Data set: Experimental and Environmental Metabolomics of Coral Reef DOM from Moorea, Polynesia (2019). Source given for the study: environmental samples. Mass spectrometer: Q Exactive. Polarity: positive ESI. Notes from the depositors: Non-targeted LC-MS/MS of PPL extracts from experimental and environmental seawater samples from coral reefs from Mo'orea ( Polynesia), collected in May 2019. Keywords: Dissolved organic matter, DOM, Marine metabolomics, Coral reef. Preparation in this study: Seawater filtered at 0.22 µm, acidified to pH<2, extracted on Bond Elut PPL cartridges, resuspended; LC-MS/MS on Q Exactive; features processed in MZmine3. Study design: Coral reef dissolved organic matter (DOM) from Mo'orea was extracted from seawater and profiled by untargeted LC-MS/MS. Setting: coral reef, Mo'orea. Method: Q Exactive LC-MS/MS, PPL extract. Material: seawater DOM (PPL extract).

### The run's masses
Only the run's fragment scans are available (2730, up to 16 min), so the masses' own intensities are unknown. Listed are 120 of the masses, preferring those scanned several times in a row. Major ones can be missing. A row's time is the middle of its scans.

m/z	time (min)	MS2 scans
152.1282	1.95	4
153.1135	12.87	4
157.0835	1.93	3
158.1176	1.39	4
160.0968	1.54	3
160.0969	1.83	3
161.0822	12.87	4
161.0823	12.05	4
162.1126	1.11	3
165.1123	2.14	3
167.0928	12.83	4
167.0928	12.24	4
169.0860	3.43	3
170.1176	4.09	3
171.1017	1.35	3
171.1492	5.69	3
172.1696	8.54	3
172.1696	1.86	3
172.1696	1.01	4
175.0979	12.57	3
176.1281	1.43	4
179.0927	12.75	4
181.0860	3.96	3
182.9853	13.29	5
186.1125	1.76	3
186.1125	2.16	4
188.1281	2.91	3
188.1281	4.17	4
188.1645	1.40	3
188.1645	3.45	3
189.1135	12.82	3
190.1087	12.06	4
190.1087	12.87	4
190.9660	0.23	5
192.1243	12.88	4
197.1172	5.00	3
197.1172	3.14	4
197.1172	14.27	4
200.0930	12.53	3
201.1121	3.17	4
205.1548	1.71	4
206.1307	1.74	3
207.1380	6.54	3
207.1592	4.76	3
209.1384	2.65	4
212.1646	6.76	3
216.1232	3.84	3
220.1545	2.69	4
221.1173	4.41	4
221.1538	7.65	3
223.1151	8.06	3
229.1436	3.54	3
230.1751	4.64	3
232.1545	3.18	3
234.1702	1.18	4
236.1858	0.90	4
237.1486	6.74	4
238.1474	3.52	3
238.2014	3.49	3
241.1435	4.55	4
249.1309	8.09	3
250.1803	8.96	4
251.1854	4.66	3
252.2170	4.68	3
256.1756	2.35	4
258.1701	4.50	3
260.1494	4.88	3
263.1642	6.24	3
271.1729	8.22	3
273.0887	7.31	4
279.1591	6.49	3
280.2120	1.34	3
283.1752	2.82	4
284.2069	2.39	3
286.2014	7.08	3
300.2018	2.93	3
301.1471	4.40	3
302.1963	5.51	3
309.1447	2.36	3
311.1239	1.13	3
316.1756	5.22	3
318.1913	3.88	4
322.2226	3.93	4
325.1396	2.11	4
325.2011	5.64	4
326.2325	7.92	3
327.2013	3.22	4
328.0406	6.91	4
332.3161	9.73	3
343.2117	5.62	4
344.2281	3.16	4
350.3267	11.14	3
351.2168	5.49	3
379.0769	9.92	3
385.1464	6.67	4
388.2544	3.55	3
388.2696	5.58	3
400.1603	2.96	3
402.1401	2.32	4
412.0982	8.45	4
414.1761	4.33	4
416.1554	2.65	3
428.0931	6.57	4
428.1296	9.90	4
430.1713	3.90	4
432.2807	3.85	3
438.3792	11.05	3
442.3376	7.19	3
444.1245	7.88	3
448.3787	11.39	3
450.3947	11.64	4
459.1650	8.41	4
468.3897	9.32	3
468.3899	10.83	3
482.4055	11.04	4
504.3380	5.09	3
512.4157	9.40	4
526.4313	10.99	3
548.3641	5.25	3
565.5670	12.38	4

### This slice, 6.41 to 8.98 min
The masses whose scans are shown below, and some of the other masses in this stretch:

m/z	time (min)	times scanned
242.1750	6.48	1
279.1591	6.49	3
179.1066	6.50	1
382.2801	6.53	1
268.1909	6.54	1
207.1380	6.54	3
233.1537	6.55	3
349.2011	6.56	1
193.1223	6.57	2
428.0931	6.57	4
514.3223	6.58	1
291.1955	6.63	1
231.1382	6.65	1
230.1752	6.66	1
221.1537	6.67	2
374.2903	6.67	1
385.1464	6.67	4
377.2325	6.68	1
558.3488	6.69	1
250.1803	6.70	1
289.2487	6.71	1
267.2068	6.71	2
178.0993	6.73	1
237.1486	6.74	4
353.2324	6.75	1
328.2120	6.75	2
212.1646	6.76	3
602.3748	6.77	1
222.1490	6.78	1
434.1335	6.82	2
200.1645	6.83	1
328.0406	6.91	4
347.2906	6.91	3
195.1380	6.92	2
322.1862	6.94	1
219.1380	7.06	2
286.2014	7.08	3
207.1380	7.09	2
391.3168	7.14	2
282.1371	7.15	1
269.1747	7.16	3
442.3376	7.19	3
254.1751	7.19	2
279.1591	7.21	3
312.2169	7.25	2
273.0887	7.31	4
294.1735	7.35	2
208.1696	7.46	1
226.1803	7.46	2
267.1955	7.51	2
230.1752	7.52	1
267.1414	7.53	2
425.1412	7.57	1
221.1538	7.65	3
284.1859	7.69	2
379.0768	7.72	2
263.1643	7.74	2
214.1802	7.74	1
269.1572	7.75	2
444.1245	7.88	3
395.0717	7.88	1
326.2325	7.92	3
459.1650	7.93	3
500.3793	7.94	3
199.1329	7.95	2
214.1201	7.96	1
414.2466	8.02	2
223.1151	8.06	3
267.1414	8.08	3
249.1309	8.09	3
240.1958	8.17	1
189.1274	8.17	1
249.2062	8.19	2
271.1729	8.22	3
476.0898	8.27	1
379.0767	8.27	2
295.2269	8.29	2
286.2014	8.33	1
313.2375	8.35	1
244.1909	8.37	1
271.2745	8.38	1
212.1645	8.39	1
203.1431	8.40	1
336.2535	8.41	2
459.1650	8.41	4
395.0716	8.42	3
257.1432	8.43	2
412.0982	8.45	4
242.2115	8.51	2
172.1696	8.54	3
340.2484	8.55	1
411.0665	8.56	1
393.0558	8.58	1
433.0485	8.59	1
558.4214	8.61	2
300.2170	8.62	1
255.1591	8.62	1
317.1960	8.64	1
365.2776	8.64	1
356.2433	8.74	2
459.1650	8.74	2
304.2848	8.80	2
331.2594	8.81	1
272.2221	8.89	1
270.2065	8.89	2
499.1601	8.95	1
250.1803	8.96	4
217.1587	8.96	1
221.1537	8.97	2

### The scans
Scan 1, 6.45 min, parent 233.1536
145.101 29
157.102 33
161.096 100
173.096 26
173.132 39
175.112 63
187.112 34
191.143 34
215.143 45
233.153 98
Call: Ion formula C15H21O2+; adduct and structure open.
Peaks: 145.101 C11H13+ loss of C4H8O2; 157.102 C12H13+ loss of C3H8O2; 161.096 C11H13O+ loss of C4H8O; 173.096 C12H13O+ loss of C3H8O; 173.132 C13H17+ loss of C2H4O2; 175.112 C12H15O+ loss of C3H6O; 187.112 C13H15O+ loss of C2H6O; 191.143 C13H19O+ loss of C2H2O; 215.143 C15H19O+ loss of H2O; 233.153 C15H21O2+ (precursor)

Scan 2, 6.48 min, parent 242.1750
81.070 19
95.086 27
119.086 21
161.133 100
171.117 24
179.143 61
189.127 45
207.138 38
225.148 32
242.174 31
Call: Ion formula C13H24NO3+; adduct and structure open.
Peaks: 81.070 C6H9+; 95.086 C7H11+; 119.086 C9H11+; 161.133 C12H17+; 171.117 C13H15+; 179.143 C12H19O+ loss of CH5NO2; 189.127 C13H17O+ loss of 2 H2O + NH3; 207.138 C13H19O2+ loss of H2O + NH3; 225.148 C13H21O3+ loss of NH3; 242.174 C13H24NO3+ (precursor)

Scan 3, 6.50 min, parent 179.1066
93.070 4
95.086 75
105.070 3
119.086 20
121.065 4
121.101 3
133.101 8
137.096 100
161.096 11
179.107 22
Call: Ion formula C11H15O2+; adduct and structure open. Likely class: Organooxygen compounds.
Peaks: 95.086 C7H11+ loss of C4H4O2; 119.086 C9H11+ loss of C2H4O2; 133.101 C10H13+ loss of CH2O2; 137.096 C9H13O+ loss of C2H2O; 161.096 C11H13O+ loss of H2O; 179.107 C11H15O2+ (precursor)

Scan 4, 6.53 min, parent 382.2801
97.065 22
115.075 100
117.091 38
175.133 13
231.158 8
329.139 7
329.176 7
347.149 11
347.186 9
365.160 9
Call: Likely formula C18H36O7 ([M+NH4]+, ion C18H40NO7+). Likely class: Organooxygen compounds.
Peaks: 97.065 C6H9O+; 115.075 C6H11O2+; 117.091 C6H13O2+; 175.133 C9H19O3+
Ranked candidates for C18H36O7 [M+NH4]+: CC(O)COC(C)COC(C)COC(C)COC(C)COCC1CO1 (in silico) 0.07; CC(O)COC(C)COCC(C)OCC(C)OCC1COC(C)(C)O1 0.04; CC(=O)COCC(C)OCC(C)OCC(C)OCC(C)OCC(C)O (in silico) 0.03; other 0.86

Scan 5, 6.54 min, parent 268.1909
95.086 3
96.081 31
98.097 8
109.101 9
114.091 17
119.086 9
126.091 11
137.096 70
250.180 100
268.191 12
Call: Ion formula C15H26NO3+; adduct and structure open.
Peaks: 96.081 C6H10N+; 98.097 C6H12N+; 109.101 C8H13+; 114.091 C6H12NO+; 119.086 C9H11+; 126.091 C7H12NO+; 137.096 C9H13O+; 250.180 C15H24NO2+ loss of H2O; 268.191 C15H26NO3+ (precursor)
Ranked candidates for C15H25NO3 [M+H]+: 2-[1-[(2-oxoazepan-1-yl)methyl]cyclohexyl]acetic acid, O=C(O)CC1(CN2CCCCCC2=O)CCCCC1 0.15; other 0.85

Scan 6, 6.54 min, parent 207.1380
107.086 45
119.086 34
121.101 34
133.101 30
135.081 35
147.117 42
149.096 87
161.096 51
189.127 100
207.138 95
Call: Ion formula C13H19O2+; adduct and structure open.
Peaks: 107.086 C8H11+; 119.086 C9H11+ loss of C4H8O2; 133.101 C10H13+ loss of C3H6O2; 135.081 C9H11O+ loss of C4H8O; 147.117 C11H15+ loss of C2H4O2; 149.096 C10H13O+ loss of C3H6O; 161.096 C11H13O+ loss of C2H6O; 189.127 C13H17O+ loss of H2O; 207.138 C13H19O2+ (precursor)

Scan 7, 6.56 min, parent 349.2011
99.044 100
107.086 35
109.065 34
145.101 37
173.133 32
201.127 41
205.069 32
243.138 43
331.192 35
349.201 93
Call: Ion formula C20H29O5+; adduct and structure open.
Peaks: 99.044 C5H7O2+; 107.086 C8H11+; 109.065 C7H9O+; 145.101 C11H13+; 173.133 C13H17+; 201.127 C14H17O+; 243.138 C16H19O2+; 349.201 C20H29O5+ (precursor)

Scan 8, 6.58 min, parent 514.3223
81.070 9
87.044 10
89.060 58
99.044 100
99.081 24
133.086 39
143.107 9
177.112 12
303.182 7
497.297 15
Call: Likely formula C23H44O11 ([M+NH4]+, ion C23H48NO11+).
Peaks: 81.070 C6H9+; 87.044 C4H7O2+; 89.060 C4H9O2+; 99.044 C5H7O2+; 99.081 C6H11O+; 133.086 C6H13O3+; 143.107 C8H15O2+; 177.112 C8H17O4+; 497.297 C23H45O11+ loss of NH3

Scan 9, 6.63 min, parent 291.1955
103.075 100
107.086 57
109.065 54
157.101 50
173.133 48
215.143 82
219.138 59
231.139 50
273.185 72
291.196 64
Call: Ion formula C18H27O3+; adduct and structure open.
Peaks: 103.075 C5H11O2+; 107.086 C8H11+; 109.065 C7H9O+; 157.101 C12H13+; 173.133 C13H17+; 215.143 C15H19O+ loss of C3H8O2; 219.138 C14H19O2+ loss of C4H8O; 231.139 C15H19O2+ loss of C3H8O; 273.185 C18H25O2+ loss of H2O; 291.196 C18H27O3+ (precursor)

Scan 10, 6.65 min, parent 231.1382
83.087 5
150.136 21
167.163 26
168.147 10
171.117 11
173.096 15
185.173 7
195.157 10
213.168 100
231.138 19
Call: Best ion formula, uncertain: C15H19O2+. Much of the strong signal is not assigned to this ion.

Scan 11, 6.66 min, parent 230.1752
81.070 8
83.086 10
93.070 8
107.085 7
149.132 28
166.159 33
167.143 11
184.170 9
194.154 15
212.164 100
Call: Likely formula C12H23NO3 ([M+H]+, ion C12H24NO3+). Likely class: Fatty Acyls.
Peaks: 81.070 C6H9+; 83.086 C6H11+; 93.070 C7H9+; 107.085 C8H11+; 149.132 C11H17+; 166.159 C11H20N+ loss of CH2O2 + H2O; 167.143 C11H19O+ loss of CH5NO2; 184.170 C11H22NO+ loss of CH2O2; 194.154 C12H20NO+ loss of 2 H2O; 212.164 C12H22NO2+ loss of H2O
Ranked candidates for C12H23NO3 [M+H]+: 12-amino-12-oxododecanoic acid, NC(=O)CCCCCCCCCCC(=O)O (in silico) 0.21; other 0.79

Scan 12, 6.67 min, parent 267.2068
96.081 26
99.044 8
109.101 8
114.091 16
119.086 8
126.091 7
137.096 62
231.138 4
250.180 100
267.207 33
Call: Ion formula C15H27N2O2+; adduct and structure open.
Peaks: 96.081 C6H10N+; 99.044 C5H7O2+; 109.101 C8H13+; 114.091 C6H12NO+; 119.086 C9H11+; 126.091 C7H12NO+; 137.096 C9H13O+; 250.180 C15H24NO2+ loss of NH3; 267.207 C15H27N2O2+ (precursor)

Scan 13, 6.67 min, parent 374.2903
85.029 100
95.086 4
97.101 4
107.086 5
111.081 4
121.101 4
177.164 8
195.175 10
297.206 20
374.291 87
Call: acylcarnitine; CAR 13:0;O; C20H39NO5; [M+H]+.
Peaks: 85.029 C4H5O2+; 95.086 C7H11+; 107.086 C8H11+; 177.164 C13H21+; 195.175 C13H23O+; 297.206 C17H29O4+; 374.291 C20H40NO5+ (precursor)

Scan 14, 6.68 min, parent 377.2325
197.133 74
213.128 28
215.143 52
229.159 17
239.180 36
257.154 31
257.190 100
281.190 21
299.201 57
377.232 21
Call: Ion formula C22H33O5+; adduct and structure open.
Peaks: 197.133 C15H17+; 213.128 C15H17O+; 215.143 C15H19O+; 229.159 C16H21O+; 239.180 C18H23+; 257.154 C17H21O2+; 257.190 C18H25O+; 281.190 C20H25O+; 299.201 C20H27O2+ loss of C2H6O3; 377.232 C22H33O5+ (precursor)

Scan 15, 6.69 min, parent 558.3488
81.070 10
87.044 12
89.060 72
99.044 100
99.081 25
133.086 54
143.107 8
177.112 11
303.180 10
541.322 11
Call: Likely formula C25H48O12 ([M+NH4]+, ion C25H52NO12+).
Peaks: 81.070 C6H9+; 87.044 C4H7O2+; 89.060 C4H9O2+; 99.044 C5H7O2+; 99.081 C6H11O+; 133.086 C6H13O3+; 143.107 C8H15O2+; 177.112 C8H17O4+; 303.180 C15H27O6+; 541.322 C25H49O12+ loss of NH3

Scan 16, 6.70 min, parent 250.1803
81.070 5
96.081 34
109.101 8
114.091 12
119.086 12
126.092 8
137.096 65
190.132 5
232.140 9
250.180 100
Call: Ion formula C15H24NO2+; adduct and structure open.
Peaks: 81.070 C6H9+; 96.081 C6H10N+; 109.101 C8H13+; 114.091 C6H12NO+; 119.086 C9H11+; 126.092 C7H12NO+; 137.096 C9H13O+; 250.180 C15H24NO2+ (precursor)

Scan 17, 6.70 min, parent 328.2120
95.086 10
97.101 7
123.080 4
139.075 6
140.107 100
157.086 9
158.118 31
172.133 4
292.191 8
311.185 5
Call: Ion formula C17H30NO5+; adduct and structure open.
Peaks: 95.086 C7H11+; 97.101 C7H13+; 139.075 C8H11O2+; 140.107 C8H14NO+; 157.086 C8H13O3+; 158.118 C8H16NO2+; 292.191 C17H26NO3+ loss of 2 H2O; 311.185 C17H27O5+ loss of NH3

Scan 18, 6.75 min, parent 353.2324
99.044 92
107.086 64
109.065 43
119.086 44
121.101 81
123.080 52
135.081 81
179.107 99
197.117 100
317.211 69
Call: Likely formula C20H32O5 ([M+H]+, ion C20H33O5+).
Peaks: 99.044 C5H7O2+; 107.086 C8H11+; 109.065 C7H9O+; 119.086 C9H11+; 135.081 C9H11O+; 179.107 C11H15O2+; 197.117 C11H17O3+; 317.211 C20H29O3+ loss of 2 H2O

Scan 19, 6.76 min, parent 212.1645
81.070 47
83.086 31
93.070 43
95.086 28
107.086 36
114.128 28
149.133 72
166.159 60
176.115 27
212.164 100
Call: Ion formula C12H22NO2+; adduct and structure open.
Peaks: 81.070 C6H9+; 83.086 C6H11+; 93.070 C7H9+; 95.086 C7H11+; 107.086 C8H11+; 114.128 C7H16N+ loss of C5H6O2; 149.133 C11H17+ loss of CH5NO2; 166.159 C11H20N+ loss of CH2O2; 212.164 C12H22NO2+ (precursor)

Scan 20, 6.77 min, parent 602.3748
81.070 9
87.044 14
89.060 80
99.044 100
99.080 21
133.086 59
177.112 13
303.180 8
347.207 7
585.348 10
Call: Likely formula C27H52O13 ([M+NH4]+, ion C27H56NO13+).
Peaks: 81.070 C6H9+; 87.044 C4H7O2+; 89.060 C4H9O2+; 99.044 C5H7O2+; 99.080 C6H11O+; 133.086 C6H13O3+; 177.112 C8H17O4+; 303.180 C15H27O6+; 585.348 C27H53O13+ loss of NH3

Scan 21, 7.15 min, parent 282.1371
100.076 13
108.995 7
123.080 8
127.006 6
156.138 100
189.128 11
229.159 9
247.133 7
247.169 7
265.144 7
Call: Tentative formulas, best first: C11H24NO5S+ 0.12. Low-mass fragments fit 156.138 C9H18NO+, 100.076 C5H10NO+.

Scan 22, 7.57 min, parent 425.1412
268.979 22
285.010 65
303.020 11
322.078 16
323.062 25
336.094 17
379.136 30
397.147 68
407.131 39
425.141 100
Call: Tentative formulas, best first: C15H25N2O12+ 0.64; C16H29N2O7S2+ 0.31. Top candidate: [M+H]+ of C15H24N2O12. Assuming C15H25N2O12+: assigned ions: 407.131 C15H23N2O11+, 397.147 C14H25N2O11+, 379.136 C14H23N2O10+, 336.094 C12H18NO10+, 323.062 C11H15O11+, 322.078 C11H16NO10+, 285.010 C7H9O12+. Neutral losses: H2O to 407.131, CO to 397.147, CH2O2 to 379.136.

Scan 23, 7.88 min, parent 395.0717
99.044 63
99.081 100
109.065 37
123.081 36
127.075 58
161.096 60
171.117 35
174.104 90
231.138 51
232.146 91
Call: Tentative formulas, best first: C16H20BrN4O3+ 0.34; C19H20ClO5S+ 0.23. Low-mass fragments fit 171.117 C13H15+, 127.075 C7H11O2+, 109.065 C7H9O+, 99.081 C6H11O+, 99.044 C5H7O2+.

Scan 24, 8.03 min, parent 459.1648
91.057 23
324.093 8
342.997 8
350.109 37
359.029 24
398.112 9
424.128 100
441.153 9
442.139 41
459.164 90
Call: Tentative formulas, best first: C16H31N2O11S+ 0.30. Neutral losses: NH3 to 442.139, H2O + NH3 to 424.128.

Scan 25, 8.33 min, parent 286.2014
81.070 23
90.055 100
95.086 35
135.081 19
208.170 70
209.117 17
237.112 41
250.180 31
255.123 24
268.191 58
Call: Ion formula C15H28NO4+; adduct and structure open.
Peaks: 81.070 C6H9+; 90.055 C3H8NO2+; 95.086 C7H11+; 135.081 C9H11O+; 208.170 C13H22NO+ loss of C2H6O3; 209.117 C12H17O3+; 250.180 C15H24NO2+ loss of 2 H2O; 268.191 C15H26NO3+ loss of H2O

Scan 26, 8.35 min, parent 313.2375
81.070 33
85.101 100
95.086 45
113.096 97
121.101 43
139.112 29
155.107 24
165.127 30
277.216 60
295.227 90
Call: Ion formula C18H33O4+; adduct and structure open.
Peaks: 81.070 C6H9+; 85.101 C6H13+; 95.086 C7H11+; 113.096 C7H13O+; 139.112 C9H15O+; 155.107 C9H15O2+; 165.127 C11H17O+; 277.216 C18H29O2+ loss of 2 H2O; 295.227 C18H31O3+ loss of H2O
Ranked candidates for C18H32O4 [M+H]+: 10,12-dioxooctadecanoic acid, CCCCCCC(=O)CC(=O)CCCCCCCCC(=O)O 0.13; other 0.87

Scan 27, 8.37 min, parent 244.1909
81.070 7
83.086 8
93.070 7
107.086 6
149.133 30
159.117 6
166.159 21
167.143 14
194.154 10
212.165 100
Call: Likely formula C13H25NO3 ([M+H]+, ion C13H26NO3+). Likely class: Fatty Acyls.
Peaks: 81.070 C6H9+; 83.086 C6H11+; 93.070 C7H9+; 107.086 C8H11+; 149.133 C11H17+; 159.117 C12H15+; 166.159 C11H20N+ loss of C2H6O3; 167.143 C11H19O+ loss of C2H7NO2; 194.154 C12H20NO+; 212.165 C12H22NO2+ loss of CH4O

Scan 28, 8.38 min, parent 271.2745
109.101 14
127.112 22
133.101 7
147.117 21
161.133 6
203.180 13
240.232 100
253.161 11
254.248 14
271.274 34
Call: Likely formula C16H34N2O ([M+H]+, ion C16H35N2O+).
Peaks: 109.101 C8H13+; 127.112 C8H15O+; 133.101 C10H13+; 147.117 C11H15+; 240.232 C15H30NO+ loss of CH5N; 254.248 C16H32NO+ loss of NH3; 271.274 C16H35N2O+ (precursor)
Ranked candidates for C16H34N2O [M+H]+: N-[3-(methylamino)propyl]dodecanamide, CCCCCCCCCCCC(=O)NCCCNC 0.10; N-(3-aminopropyl)-N-methyldodecanamide, CCCCCCCCCCCC(=O)N(C)CCCN 0.04; other 0.86

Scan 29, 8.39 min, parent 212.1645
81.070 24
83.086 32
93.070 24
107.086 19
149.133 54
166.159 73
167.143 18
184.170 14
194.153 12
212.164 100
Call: Ion formula C12H22NO2+; adduct and structure open.
Peaks: 81.070 C6H9+; 83.086 C6H11+; 93.070 C7H9+; 107.086 C8H11+; 149.133 C11H17+ loss of CH5NO2; 166.159 C11H20N+ loss of CH2O2; 167.143 C11H19O+ loss of CH3NO; 184.170 C11H22NO+ loss of CO; 212.164 C12H22NO2+ (precursor)

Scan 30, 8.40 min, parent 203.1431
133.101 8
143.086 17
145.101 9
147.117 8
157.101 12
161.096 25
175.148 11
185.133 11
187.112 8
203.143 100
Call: Ion formula C14H19O+; adduct and structure open.
Peaks: 133.101 C10H13+ loss of C4H6O; 143.086 C11H11+ loss of C3H8O; 145.101 C11H13+ loss of C3H6O; 147.117 C11H15+ loss of C3H4O; 157.101 C12H13+ loss of C2H6O; 161.096 C11H13O+ loss of C3H6; 175.148 C13H19+ loss of CO; 185.133 C14H17+ loss of H2O; 187.112 C13H15O+ loss of CH4; 203.143 C14H19O+ (precursor)

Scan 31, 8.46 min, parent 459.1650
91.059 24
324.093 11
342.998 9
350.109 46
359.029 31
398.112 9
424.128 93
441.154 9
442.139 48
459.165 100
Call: Tentative formulas, best first: C16H31N2O11S+ 0.08. Neutral losses: NH3 to 442.139, H2O + NH3 to 424.128.

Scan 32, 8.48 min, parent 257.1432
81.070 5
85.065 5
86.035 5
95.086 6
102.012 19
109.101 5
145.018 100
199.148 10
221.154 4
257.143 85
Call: Likely formula C11H20N4OS ([M+H]+, ion C11H21N4OS+).
Peaks: 81.070 C6H9+; 85.065 C5H9O+; 95.086 C7H11+; 109.101 C8H13+; 257.143 C11H21N4OS+ (precursor)

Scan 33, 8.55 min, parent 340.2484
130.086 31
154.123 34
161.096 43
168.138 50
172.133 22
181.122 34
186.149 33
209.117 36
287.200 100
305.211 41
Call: Ion formula C19H34NO4+; adduct and structure open.
Peaks: 154.123 C9H16NO+; 161.096 C11H13O+; 168.138 C10H18NO+; 172.133 C9H18NO2+; 181.122 C11H17O2+; 186.149 C10H20NO2+; 209.117 C12H17O3+; 287.200 C19H27O2+ loss of 2 H2O + NH3; 305.211 C19H29O3+ loss of H2O + NH3

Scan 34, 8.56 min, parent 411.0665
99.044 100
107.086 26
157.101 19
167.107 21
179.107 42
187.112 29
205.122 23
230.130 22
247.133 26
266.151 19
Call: Tentative formulas, best first: C16H20BrN4O4+ 0.45; C19H20ClO6S+ 0.10. Low-mass fragments fit 167.107 C10H15O2+, 157.101 C12H13+, 107.086 C8H11+, 99.044 C5H7O2+.

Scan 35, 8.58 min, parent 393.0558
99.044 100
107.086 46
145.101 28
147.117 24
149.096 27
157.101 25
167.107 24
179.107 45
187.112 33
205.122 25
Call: Tentative formulas, best first: C16H18BrN4O3+ 0.27. Low-mass fragments fit 167.107 C10H15O2+, 157.101 C12H13+, 149.096 C10H13O+, 147.117 C11H15+, 145.101 C11H13+, 107.086 C8H11+, 99.044 C5H7O2+.

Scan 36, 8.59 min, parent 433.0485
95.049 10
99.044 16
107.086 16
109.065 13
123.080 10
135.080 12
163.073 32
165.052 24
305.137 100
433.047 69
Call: Low-mass fragments fit 135.080 C9H11O+, 109.065 C7H9O+, 107.086 C8H11+, 99.044 C5H7O2+, 95.049 C6H7O+.

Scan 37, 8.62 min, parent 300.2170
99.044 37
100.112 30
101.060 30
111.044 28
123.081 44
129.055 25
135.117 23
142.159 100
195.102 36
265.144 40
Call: Ion formula C16H30NO4+; adduct and structure open.
Peaks: 99.044 C5H7O2+; 101.060 C5H9O2+; 111.044 C6H7O2+; 129.055 C6H9O3+; 135.117 C10H15+

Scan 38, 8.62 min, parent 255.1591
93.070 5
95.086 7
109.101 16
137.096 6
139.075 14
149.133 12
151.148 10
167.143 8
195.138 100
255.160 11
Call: Ion formula C14H23O4+; adduct and structure open.
Peaks: 93.070 C7H9+; 95.086 C7H11+; 109.101 C8H13+; 137.096 C9H13O+; 139.075 C8H11O2+; 149.133 C11H17+; 151.148 C11H19+; 167.143 C11H19O+ loss of C3H4O3; 195.138 C12H19O2+ loss of C2H4O2; 255.160 C14H23O4+ (precursor)

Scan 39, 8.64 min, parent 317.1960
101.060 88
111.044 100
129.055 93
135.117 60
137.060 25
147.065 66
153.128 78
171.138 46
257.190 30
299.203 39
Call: Likely formula C16H28O6 ([M+H]+, ion C16H29O6+).
Peaks: 101.060 C5H9O2+; 111.044 C6H7O2+; 129.055 C6H9O3+; 135.117 C10H15+; 137.060 C8H9O2+; 147.065 C6H11O4+; 153.128 C10H17O+; 171.138 C10H19O2+

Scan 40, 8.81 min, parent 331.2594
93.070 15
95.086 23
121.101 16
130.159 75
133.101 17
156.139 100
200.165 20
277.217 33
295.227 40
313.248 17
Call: Likely formula C17H34N2O4 ([M+H]+, ion C17H35N2O4+).
Peaks: 93.070 C7H9+; 95.086 C7H11+; 130.159 C8H20N+; 133.101 C10H13+; 156.139 C9H18NO+; 200.165 C11H22NO2+; 313.248 C17H33N2O3+ loss of H2O

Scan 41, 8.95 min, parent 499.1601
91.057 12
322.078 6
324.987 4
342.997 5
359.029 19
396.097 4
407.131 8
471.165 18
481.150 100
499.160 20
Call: Neutral losses: H2O to 481.150, CO to 471.165.

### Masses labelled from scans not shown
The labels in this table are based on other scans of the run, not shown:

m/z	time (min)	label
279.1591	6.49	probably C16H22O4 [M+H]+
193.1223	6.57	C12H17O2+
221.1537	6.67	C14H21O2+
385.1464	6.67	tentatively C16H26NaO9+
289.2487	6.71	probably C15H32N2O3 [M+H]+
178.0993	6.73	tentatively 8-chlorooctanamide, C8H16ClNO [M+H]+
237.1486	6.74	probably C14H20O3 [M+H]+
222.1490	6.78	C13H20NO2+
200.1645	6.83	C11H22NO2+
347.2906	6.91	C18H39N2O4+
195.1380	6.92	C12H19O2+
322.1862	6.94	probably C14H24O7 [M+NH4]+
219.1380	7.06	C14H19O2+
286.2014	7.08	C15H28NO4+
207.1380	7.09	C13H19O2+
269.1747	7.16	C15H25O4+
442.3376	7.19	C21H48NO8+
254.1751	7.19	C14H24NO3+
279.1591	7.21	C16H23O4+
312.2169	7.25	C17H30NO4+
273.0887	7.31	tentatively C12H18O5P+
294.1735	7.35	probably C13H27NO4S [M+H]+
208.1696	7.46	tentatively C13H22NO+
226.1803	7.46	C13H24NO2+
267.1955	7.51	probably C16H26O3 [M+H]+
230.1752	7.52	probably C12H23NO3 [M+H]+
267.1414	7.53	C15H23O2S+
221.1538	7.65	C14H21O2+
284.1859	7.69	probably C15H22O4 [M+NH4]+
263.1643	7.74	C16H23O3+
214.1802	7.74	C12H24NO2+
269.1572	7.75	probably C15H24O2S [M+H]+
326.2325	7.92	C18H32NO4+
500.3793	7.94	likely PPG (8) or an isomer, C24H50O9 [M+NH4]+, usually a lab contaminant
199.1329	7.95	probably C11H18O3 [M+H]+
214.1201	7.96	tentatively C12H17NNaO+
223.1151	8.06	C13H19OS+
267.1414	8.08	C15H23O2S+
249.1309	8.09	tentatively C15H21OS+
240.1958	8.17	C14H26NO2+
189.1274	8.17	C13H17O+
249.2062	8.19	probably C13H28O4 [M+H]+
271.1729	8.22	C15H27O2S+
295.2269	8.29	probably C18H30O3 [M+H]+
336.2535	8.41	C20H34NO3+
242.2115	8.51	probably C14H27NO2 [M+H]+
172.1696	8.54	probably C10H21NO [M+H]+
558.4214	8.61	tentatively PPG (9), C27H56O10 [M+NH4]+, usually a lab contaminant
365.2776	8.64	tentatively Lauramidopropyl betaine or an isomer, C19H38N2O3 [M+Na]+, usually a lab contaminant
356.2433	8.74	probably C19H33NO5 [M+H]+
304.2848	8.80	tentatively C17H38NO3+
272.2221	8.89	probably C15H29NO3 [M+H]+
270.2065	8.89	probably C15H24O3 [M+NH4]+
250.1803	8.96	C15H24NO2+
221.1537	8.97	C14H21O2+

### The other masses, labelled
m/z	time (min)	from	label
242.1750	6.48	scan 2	C13H24NO3+
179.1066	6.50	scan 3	C11H15O2+
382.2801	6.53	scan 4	probably C18H36O7 [M+NH4]+
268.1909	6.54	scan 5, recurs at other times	C15H26NO3+ (perhaps background, or a peak's tail)
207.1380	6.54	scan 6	C13H19O2+
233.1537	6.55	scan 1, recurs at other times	C15H21O2+ (perhaps background, or a peak's tail)
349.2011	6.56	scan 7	C20H29O5+
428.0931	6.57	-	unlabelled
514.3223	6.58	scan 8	probably C23H44O11 [M+NH4]+, in a PEG-type series, so probably a contaminant
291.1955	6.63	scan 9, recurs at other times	C18H27O3+ (perhaps background, or a peak's tail)
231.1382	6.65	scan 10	tentatively C15H19O2+ (the spectrum may be mixed)
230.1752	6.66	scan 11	probably C12H23NO3 [M+H]+
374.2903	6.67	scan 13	CAR 13:0;O, C20H39NO5 [M+H]+
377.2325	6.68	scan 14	C22H33O5+
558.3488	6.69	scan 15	probably C25H48O12 [M+NH4]+, in a PEG-type series, so probably a contaminant
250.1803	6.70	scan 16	C15H24NO2+
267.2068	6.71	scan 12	C15H27N2O2+
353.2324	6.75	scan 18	probably C20H32O5 [M+H]+
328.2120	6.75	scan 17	C17H30NO5+
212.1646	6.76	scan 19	C12H22NO2+
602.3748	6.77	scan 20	probably C27H52O13 [M+NH4]+, in a PEG-type series, so probably a contaminant
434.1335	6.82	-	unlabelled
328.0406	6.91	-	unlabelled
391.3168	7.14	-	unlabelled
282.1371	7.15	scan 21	unlabelled
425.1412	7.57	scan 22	unlabelled
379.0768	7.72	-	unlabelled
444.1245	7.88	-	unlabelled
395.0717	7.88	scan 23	unlabelled
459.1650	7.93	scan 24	unlabelled
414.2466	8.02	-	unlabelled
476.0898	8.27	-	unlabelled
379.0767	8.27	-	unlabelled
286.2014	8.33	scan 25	C15H28NO4+
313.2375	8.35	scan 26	C18H33O4+
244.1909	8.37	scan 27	probably C13H25NO3 [M+H]+
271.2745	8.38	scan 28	probably C16H34N2O [M+H]+
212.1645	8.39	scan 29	C12H22NO2+
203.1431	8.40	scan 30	C14H19O+
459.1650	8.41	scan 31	unlabelled
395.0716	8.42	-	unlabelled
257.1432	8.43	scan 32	probably C11H20N4OS [M+H]+
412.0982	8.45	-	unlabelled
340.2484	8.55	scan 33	C19H34NO4+
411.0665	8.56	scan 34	unlabelled
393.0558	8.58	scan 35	unlabelled
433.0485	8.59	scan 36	unlabelled
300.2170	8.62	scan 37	C16H30NO4+
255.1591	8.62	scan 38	C14H23O4+
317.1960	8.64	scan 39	probably C16H28O6 [M+H]+
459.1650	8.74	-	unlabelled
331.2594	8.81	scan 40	probably C17H34N2O4 [M+H]+
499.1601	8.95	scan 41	unlabelled
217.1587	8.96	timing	probably [M+H-2H2O]+ of the molecule that gives 270.2065 (C15H24O3)

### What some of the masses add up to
- At 8.89 min, 2 masses probably come from one molecule, C15H24O3: 270.2065 [M+NH4]+ and 217.1587 [M+H-2H2O]+.